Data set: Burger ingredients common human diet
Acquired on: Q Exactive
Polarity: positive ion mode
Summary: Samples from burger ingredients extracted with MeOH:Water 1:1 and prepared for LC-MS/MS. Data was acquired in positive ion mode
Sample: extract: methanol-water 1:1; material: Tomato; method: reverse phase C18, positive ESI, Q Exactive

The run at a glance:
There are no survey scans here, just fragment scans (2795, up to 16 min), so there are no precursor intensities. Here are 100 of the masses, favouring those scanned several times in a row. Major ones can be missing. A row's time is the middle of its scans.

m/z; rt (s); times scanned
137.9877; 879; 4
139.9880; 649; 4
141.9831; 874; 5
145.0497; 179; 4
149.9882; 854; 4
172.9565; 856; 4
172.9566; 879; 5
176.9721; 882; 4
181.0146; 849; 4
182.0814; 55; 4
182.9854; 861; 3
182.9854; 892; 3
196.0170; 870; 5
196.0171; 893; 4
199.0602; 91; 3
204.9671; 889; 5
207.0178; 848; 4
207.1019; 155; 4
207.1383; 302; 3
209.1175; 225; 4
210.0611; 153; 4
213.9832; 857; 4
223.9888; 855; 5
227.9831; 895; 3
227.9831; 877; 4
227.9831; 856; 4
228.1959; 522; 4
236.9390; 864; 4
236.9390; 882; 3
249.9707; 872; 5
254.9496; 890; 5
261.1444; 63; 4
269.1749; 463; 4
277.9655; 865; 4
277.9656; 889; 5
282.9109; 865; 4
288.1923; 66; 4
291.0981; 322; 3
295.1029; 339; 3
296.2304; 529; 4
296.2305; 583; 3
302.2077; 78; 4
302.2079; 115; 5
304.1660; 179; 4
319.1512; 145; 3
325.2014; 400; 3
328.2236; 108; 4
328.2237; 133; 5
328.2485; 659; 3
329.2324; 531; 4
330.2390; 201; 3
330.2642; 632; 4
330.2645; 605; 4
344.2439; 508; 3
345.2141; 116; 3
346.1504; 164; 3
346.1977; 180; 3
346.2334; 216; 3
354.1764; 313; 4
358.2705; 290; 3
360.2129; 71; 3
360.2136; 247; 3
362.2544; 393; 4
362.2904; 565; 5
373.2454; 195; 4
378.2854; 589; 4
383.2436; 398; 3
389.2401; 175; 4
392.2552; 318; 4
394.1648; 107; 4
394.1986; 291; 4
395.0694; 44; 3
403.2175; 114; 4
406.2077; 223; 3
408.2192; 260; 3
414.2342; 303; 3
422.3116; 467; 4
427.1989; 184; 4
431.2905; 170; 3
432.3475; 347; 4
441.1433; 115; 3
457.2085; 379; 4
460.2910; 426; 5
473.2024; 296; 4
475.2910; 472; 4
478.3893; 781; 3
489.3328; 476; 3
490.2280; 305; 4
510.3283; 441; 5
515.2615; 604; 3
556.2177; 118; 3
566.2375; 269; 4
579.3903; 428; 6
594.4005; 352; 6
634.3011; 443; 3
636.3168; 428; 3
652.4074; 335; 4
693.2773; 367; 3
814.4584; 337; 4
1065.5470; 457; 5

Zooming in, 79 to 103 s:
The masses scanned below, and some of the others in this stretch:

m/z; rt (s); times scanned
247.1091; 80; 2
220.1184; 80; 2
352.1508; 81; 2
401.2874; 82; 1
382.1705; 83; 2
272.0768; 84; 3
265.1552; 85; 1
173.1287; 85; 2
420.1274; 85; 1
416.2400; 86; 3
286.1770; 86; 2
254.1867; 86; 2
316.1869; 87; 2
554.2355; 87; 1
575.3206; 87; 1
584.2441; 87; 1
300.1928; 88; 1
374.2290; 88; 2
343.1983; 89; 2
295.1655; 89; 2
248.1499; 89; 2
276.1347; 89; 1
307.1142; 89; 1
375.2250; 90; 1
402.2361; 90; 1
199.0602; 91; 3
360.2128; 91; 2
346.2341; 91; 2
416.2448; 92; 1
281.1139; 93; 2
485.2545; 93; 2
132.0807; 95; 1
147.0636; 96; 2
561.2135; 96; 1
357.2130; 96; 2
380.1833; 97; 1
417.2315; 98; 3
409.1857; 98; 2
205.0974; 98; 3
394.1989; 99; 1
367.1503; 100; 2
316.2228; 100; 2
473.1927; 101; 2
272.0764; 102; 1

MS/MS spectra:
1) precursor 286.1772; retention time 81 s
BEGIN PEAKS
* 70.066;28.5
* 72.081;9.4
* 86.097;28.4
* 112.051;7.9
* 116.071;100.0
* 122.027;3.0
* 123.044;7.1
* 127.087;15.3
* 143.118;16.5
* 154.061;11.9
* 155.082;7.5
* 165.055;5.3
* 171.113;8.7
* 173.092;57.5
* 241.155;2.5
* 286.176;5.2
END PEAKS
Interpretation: Ion formula probably C13H24N3O4+. This scan alone may not settle the call.
Fragment ions: 70.066 = C4H8N+; 72.081 = C4H10N+; 86.097 = C5H12N+; 112.051 = C4H6N3O+; 116.071 = C5H10NO2+; 123.044 = C7H7O2+; 127.087 = C6H11N2O+; 143.118 = C7H15N2O+; 154.061 = C6H8N3O2+; 155.082 = C7H11N2O2+; 171.113 = C8H15N2O2+; 173.092 = C7H13N2O3+; 286.176 = precursor
Possible structures for C13H23N3O4 [M+H]+ (probability): Ala-Val-Pro, CC(N)C(=O)NC(C(=O)N1CCCC1C(=O)O)C(C)C, p=32%; Val-Ala-Pro, CC(NC(=O)C(N)C(C)C)C(=O)N1CCCC1C(=O)O, p=3%; other, p=65%

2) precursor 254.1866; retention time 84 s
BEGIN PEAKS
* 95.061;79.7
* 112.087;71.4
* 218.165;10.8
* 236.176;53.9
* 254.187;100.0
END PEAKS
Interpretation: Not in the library, but it fragments like 3-hydroxynonanoyl histamine (CCCCCCC(O)CC(=O)NCCc1c[nH]cn1) offset by -14.0157 = -CH2. 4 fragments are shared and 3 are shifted. Ion C13H24N3O2+, neutral C13H23N3O2. Probably one CH2 fewer (demethylated form or lower homolog); the site is not known. The link is tentative.
Fragment ions: 95.061 = C5H7N2+; 112.087 = C5H10N3+; 218.165 = C13H20N3+ (loss of 2 H2O); 236.176 = C13H22N3O+ (loss of H2O); 254.187 = precursor

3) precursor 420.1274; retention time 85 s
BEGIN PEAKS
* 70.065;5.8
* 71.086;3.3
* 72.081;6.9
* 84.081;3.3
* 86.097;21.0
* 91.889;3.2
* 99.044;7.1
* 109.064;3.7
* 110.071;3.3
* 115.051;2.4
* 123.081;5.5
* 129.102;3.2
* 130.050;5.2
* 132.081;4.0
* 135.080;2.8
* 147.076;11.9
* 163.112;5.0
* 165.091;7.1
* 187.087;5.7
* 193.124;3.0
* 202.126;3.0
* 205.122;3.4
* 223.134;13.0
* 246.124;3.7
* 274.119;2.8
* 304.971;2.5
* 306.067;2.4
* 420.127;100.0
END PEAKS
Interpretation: [M+K]+ of C15H27NO10; a weak lead is CC(C)(COC1OC(CO)C(O)C(O)C1O)C(O)C(=O)NCCC(=O)O or something close to it. Class: Fatty Acyls. Another ion of the same compound would help confirm this.
Fragment ions: 70.065 = C4H8N+; 71.086 = C5H11+; 72.081 = C4H10N+; 84.081 = C5H10N+; 86.097 = C5H12N+; 99.044 = C5H7O2+; 109.064 = C7H9O+; 123.081 = C8H11O+; 130.050 = C5H8NO3+; 132.081 = C9H10N+; 135.080 = C9H11O+; 163.112 = C11H15O+; 165.091 = C10H13O2+; 205.122 = C13H17O2+; 223.134 = C13H19O3+; 420.127 = precursor

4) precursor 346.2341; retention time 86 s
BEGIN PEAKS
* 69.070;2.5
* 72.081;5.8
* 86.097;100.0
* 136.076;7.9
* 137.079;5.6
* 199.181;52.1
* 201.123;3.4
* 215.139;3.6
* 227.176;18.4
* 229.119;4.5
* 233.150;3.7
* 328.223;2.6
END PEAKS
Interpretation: [M+H]+ of C16H31N3O5; a weak lead is Leu-Leu-Thr, CC(C)CC(N)C(=O)NC(CC(C)C)C(=O)NC(C(=O)O)C(C)O or something close to it. Class: Polypeptides.
Fragment ions: 72.081 = C4H10N+; 86.097 = C5H12N+; 136.076 = C8H10NO+; 199.181 = C11H23N2O+; 227.176 = C12H23N2O2+; 229.119 = C10H17N2O4+

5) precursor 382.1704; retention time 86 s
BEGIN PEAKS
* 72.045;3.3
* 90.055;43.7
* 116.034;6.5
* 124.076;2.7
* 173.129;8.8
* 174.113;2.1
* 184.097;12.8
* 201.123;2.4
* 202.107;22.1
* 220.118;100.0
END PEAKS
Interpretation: Appears at about the same time as scan 3, and the two masses fit one molecule, C15H27NO10, as [M+K]+ there and [M+H]+ here. [M+H]+ of C15H27NO10; a weak lead is CC(C)(COC1OC(CO)C(O)C(O)C1O)C(O)C(=O)NCCC(=O)O or something close to it.
Fragment ions: 90.055 = C3H8NO2+; 116.034 = C4H6NO3+; 184.097 = C9H14NO3+; 202.107 = C9H16NO4+; 220.118 = C9H18NO5+
Possible structures for C15H27NO10 [M+H]+ (probability): CC(C)(COC1OC(CO)C(O)C(O)C1O)C(O)C(=O)NCCC(=O)O, p=23%; other, p=77%

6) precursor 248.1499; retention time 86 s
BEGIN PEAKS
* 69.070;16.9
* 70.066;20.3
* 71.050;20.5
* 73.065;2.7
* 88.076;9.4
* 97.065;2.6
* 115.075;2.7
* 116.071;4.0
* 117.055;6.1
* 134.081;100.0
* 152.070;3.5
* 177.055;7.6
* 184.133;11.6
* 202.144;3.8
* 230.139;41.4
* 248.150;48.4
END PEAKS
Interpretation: C11H22NO5+; most likely C11H21NO5 as [M+H]+. No structure assigned.
Fragment ions: 69.070 = C5H9+; 70.066 = C4H8N+; 71.050 = C4H7O+; 88.076 = C4H10NO+; 117.055 = C5H9O3+; 134.081 = C5H12NO3+; 184.133 = C10H18NO2+ (loss of CH2O2 + H2O); 230.139 = C11H20NO4+ (loss of H2O); 248.150 = precursor

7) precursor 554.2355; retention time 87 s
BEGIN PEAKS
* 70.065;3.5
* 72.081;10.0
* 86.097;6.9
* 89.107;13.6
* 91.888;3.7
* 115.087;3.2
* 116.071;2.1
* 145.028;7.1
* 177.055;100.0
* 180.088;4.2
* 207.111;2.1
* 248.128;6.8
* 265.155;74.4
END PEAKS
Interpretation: Fragments with one fitting formula: 89.107 C4H13N2+, 86.097 C5H12N+, 72.081 C4H10N+. Ranked ion formulas (unconfirmed): C26H40N3O6S2+, score 0.20.

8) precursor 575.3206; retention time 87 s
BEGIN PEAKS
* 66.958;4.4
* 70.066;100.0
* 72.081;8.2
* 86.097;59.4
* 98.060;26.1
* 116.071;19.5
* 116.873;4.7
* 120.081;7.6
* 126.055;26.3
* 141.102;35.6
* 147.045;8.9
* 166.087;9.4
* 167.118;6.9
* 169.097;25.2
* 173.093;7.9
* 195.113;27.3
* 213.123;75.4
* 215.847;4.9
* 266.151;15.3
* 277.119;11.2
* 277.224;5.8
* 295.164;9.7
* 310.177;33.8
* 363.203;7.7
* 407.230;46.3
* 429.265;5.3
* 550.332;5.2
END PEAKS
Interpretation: C28H43N6O7+; most likely C28H42N6O7 as [M+H]+. No structure assigned.
Fragment ions: 70.066 = C4H8N+; 72.081 = C4H10N+; 86.097 = C5H12N+; 98.060 = C5H8NO+; 116.071 = C5H10NO2+; 120.081 = C8H10N+; 126.055 = C6H8NO2+; 141.102 = C7H13N2O+; 147.045 = C9H7O2+; 166.087 = C9H12NO2+; 167.118 = C9H15N2O+; 169.097 = C8H13N2O2+; 173.093 = C7H13N2O3+; 195.113 = C10H15N2O2+; 213.123 = C10H17N2O3+; 266.151 = C13H20N3O3+; 277.119 = C14H17N2O4+; 277.224 = C12H29N4O3+; 310.177 = C15H24N3O4+; 363.203 = C18H27N4O4+; 407.230 = C20H31N4O5+
Possible structures for C28H42N6O7 [M+H]+ (probability): CC(NC(=O)C1CCCN1)C(=O)N1CCCC1C(=O)N1CCCC1C(=O)N1CCCC1C(=O)N1CCCC1C(=O)O, p=52%; CC(N)C(=O)N1CCCC1C(=O)N1CCCC1C(=O)N1CCCC1C(=O)N1CCCC1C(=O)N1CCCC1C(=O)O (in silico), p=4%; other, p=44%

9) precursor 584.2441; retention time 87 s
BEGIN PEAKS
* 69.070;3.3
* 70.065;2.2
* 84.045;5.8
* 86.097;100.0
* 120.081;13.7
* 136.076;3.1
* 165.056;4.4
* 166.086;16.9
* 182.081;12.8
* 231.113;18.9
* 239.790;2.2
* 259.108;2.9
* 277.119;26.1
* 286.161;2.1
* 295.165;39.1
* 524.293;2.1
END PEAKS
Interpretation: Fragments with one fitting formula: 120.081 C8H10N+, 86.097 C5H12N+, 84.045 C4H6NO+.

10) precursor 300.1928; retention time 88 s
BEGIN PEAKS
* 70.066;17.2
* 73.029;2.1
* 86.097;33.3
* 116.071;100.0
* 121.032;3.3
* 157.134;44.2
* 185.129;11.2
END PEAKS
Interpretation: C14H26N3O4+; most likely C14H25N3O4 as [M+H]+. No structure assigned. Class: Carboxylic acids and derivatives.
Fragment ions: 70.066 = C4H8N+; 86.097 = C5H12N+; 116.071 = C5H10NO2+; 157.134 = C8H17N2O+; 185.129 = C9H17N2O2+
Possible structures for C14H25N3O4 [M+H]+ (probability): Ala-Ile-Pro, CCC(C)C(NC(=O)C(C)N)C(=O)N1CCCC1C(=O)O, p=11%; Ala-Leu-Pro, CC(C)CC(NC(=O)C(C)N)C(=O)N1CCCC1C(=O)O, p=9%; other, p=80%

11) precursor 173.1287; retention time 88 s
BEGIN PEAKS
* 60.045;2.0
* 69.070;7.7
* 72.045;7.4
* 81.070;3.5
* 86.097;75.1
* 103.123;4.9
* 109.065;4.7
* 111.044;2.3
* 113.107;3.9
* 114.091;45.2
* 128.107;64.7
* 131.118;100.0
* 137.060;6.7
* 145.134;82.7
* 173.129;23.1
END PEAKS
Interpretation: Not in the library, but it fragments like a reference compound (CCC(=O)NCCCCCNC(C)=O) offset by -28.0313 = -C2H4. (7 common, 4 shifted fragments) Ion C8H17N2O2+, neutral C8H16N2O2. The formula is firmer than the structure.
Fragment ions: 60.045 = C2H6NO+; 69.070 = C5H9+; 72.045 = C3H6NO+; 86.097 = C5H12N+ (loss of C3H5NO2); 103.123 = C5H15N2+ (loss of C3H2O2); 114.091 = C6H12NO+ (loss of C2H5NO); 128.107 = C7H14NO+ (loss of CH3NO); 131.118 = C6H15N2O+ (loss of C2H2O); 145.134 = C7H17N2O+ (loss of CO); 173.129 = precursor

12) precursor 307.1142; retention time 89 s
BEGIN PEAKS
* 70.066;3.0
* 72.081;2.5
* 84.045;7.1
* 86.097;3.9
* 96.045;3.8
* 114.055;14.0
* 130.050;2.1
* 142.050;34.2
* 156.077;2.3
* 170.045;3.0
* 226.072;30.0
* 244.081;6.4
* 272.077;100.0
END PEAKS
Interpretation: C11H19N2O8+; most likely C11H15NO8 as [M+NH4]+. No structure assigned.
Fragment ions: 84.045 = C4H6NO+; 114.055 = C5H8NO2+; 142.050 = C6H8NO3+; 226.072 = C10H12NO5+; 244.081 = C10H14NO6+ (loss of CH5NO2); 272.077 = C11H14NO7+ (loss of H2O + NH3)

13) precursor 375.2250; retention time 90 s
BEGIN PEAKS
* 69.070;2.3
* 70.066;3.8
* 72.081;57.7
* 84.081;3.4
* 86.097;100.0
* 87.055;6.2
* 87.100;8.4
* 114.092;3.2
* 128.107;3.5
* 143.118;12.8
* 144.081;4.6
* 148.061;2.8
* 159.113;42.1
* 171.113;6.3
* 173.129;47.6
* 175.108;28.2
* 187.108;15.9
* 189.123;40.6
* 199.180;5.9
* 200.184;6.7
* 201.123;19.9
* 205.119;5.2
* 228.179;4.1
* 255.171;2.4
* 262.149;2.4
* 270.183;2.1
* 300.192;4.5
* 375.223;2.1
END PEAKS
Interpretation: C16H31N4O6+; most likely C16H30N4O6 as [M+H]+. No structure assigned.
Fragment ions: 72.081 = C4H10N+; 86.097 = C5H12N+; 87.055 = C3H7N2O+; 143.118 = C7H15N2O+; 144.081 = C10H10N+; 159.113 = C7H15N2O2+; 171.113 = C8H15N2O2+; 173.129 = C8H17N2O2+; 175.108 = C7H15N2O3+; 187.108 = C8H15N2O3+; 189.123 = C8H17N2O3+; 199.180 = C11H23N2O+; 201.123 = C9H17N2O3+; 205.119 = C8H17N2O4+; 300.192 = C14H26N3O4+ (loss of C2H5NO2); 375.223 = precursor
Possible structures for C16H30N4O6 [M+H]+ (probability): CCC(C)C(NC(=O)C(N)CO)C(=O)NC(C(=O)NCC(=O)O)C(C)C (in silico), p=7%; CC(C)CC(NC(=O)C(N)CO)C(=O)NC(C(=O)NCC(=O)O)C(C)C (in silico), p=5%; other, p=88%

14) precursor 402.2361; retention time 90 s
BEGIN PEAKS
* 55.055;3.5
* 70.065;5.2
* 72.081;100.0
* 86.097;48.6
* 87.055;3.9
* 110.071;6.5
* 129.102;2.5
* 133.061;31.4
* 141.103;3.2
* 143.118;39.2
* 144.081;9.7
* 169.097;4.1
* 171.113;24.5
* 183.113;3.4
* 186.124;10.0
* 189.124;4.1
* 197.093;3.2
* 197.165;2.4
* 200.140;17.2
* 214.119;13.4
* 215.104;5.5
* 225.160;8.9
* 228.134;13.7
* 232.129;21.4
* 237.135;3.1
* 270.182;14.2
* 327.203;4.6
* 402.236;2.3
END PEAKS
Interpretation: C17H32N5O6+; most likely C17H31N5O6 as [M+H]+. No structure assigned.
Fragment ions: 70.065 = C4H8N+; 72.081 = C4H10N+; 86.097 = C5H12N+; 110.071 = C5H8N3+; 133.061 = C4H9N2O3+; 143.118 = C7H15N2O+; 144.081 = C10H10N+; 169.097 = C8H13N2O2+; 171.113 = C8H15N2O2+; 186.124 = C8H16N3O2+; 189.124 = C8H17N2O3+; 200.140 = C9H18N3O2+; 214.119 = C9H16N3O3+; 225.160 = C12H21N2O2+; 228.134 = C10H18N3O3+; 232.129 = C9H18N3O4+; 270.182 = C13H24N3O3+; 327.203 = C15H27N4O4+ (loss of C2H5NO2); 402.236 = precursor

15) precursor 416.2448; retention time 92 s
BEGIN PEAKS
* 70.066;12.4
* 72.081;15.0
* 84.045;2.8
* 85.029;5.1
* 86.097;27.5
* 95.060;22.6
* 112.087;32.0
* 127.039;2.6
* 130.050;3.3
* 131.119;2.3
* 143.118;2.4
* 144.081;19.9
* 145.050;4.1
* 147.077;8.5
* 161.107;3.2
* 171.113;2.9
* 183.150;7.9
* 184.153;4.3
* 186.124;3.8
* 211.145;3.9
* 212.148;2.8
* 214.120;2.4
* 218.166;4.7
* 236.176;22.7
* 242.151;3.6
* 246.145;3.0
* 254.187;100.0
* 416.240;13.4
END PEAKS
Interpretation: Fragments with one fitting formula: 147.077 C5H11N2O3+, 144.081 C10H10N+, 112.087 C5H10N3+, 95.060 C5H7N2+, 86.097 C5H12N+, 85.029 C4H5O2+, 72.081 C4H10N+, 70.066 C4H8N+.

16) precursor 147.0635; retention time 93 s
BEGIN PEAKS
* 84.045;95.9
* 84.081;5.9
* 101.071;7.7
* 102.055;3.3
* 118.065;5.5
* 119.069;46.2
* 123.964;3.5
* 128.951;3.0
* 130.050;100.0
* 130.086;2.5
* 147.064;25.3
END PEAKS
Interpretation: Ion formula probably C9H8NO+. What was isolated is the M+1 isotope of that ion.

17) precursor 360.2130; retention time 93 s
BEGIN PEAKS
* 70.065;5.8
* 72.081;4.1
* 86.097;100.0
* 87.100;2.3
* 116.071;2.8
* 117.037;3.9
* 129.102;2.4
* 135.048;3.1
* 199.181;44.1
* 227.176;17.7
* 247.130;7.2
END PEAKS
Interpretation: C16H30N3O6+; most likely C16H29N3O6 as [M+H]+. No structure assigned.
Fragment ions: 70.065 = C4H8N+; 72.081 = C4H10N+; 86.097 = C5H12N+; 199.181 = C11H23N2O+; 227.176 = C12H23N2O2+; 247.130 = C10H19N2O5+
Possible structures for C16H29N3O6 [M+H]+ (probability): Ile-Ile-Asp, CCC(C)C(N)C(=O)NC(C(=O)NC(CC(=O)O)C(=O)O)C(C)CC, p=11%; Ile-Leu-Asp, CCC(C)C(N)C(=O)NC(CC(C)C)C(=O)NC(CC(=O)O)C(=O)O, p=9%; Leu-Ile-Asp, CCC(C)C(NC(=O)C(N)CC(C)C)C(=O)NC(CC(=O)O)C(=O)O, p=8%; Leu-Leu-Asp, CC(C)CC(N)C(=O)NC(CC(C)C)C(=O)NC(CC(=O)O)C(=O)O, p=6%; other, p=66%

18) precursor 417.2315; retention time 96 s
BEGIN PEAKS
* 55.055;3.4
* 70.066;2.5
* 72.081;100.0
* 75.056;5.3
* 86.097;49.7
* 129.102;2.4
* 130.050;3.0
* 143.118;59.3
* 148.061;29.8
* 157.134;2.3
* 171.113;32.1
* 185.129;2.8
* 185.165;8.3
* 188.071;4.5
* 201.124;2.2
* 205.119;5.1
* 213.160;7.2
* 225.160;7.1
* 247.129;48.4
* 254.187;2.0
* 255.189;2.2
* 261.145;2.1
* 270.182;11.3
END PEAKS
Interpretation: Fragments with one fitting formula: 171.113 C8H15N2O2+, 148.061 C5H10NO4+, 143.118 C7H15N2O+, 86.097 C5H12N+, 75.056 C2H7N2O+, 72.081 C4H10N+.

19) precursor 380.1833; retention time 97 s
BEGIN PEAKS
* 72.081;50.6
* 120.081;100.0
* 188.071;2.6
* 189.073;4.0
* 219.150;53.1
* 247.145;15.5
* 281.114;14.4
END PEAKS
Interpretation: [M+H]+ of C18H25N3O6; a weak lead is Val-Phe-Asp, CC(C)C(N)C(=O)NC(Cc1ccccc1)C(=O)NC(CC(=O)O)C(=O)O or something close to it. Class: Polypeptides.
Fragment ions: 72.081 = C4H10N+; 120.081 = C8H10N+; 219.150 = C13H19N2O+; 247.145 = C14H19N2O2+; 281.114 = C13H17N2O5+ (loss of C5H9NO)

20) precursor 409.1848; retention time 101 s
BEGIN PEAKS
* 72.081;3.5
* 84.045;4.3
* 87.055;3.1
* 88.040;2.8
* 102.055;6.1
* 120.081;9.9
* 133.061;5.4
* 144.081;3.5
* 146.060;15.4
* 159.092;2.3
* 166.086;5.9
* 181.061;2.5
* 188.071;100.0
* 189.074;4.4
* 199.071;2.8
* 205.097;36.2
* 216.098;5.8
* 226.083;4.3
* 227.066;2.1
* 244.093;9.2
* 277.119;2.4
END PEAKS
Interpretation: Fragments with one fitting formula: 120.081 C8H10N+, 102.055 C4H8NO2+.

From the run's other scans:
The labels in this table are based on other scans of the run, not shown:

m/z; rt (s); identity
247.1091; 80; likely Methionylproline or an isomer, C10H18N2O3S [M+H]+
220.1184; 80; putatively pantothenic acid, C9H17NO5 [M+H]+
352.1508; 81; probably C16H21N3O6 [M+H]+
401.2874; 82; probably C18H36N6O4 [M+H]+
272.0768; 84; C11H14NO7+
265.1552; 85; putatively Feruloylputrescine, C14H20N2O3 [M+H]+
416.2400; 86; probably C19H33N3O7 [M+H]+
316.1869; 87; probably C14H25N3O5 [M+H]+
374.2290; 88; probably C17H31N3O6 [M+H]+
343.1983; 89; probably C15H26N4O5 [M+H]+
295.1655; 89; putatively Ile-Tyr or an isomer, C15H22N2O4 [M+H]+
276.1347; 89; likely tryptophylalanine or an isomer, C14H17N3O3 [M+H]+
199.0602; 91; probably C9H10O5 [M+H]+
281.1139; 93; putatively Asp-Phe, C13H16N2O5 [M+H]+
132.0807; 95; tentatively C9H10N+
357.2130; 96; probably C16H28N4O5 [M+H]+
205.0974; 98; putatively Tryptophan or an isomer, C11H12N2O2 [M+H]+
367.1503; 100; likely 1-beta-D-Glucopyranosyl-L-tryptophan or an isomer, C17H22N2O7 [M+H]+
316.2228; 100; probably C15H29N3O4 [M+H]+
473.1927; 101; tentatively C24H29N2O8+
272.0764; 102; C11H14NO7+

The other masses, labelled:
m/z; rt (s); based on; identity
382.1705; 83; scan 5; tentatively CC(C)(COC1OC(CO)C(O)C(O)C1O)C(O)C(=O)NCCC(=O)O or an isomer, C15H27NO10 [M+H]+
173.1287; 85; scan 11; C8H17N2O2+
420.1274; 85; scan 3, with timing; probably [M+K]+ of the molecule that gives 382.1705 (C15H27NO10)
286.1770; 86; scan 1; tentatively C13H24N3O4+
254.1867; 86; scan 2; C13H24N3O2+
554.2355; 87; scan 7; unassigned
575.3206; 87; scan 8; probably C28H42N6O7 [M+H]+
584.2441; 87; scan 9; unassigned
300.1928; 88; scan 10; probably C14H25N3O4 [M+H]+
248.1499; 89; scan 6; probably C11H21NO5 [M+H]+
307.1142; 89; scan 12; probably C11H15NO8 [M+NH4]+
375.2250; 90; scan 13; probably C16H30N4O6 [M+H]+
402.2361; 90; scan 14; probably C17H31N5O6 [M+H]+
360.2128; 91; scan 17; probably C16H29N3O6 [M+H]+
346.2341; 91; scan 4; tentatively Leu-Leu-Thr or an isomer, C16H31N3O5 [M+H]+
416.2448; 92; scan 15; unassigned
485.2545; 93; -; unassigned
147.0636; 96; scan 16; perhaps an isotope peak of C9H8NO+
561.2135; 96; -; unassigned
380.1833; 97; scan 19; tentatively Val-Phe-Asp or an isomer, C18H25N3O6 [M+H]+
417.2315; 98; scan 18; unassigned
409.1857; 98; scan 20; unassigned
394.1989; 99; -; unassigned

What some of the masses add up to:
- At 83 s, 2 masses probably come from one molecule, tentatively CC(C)(COC1OC(CO)C(O)C(O)C1O)C(O)C(=O)NCCC(=O)O or an isomer (C15H27NO10): 382.1705 [M+H]+ and 420.1274 [M+K]+.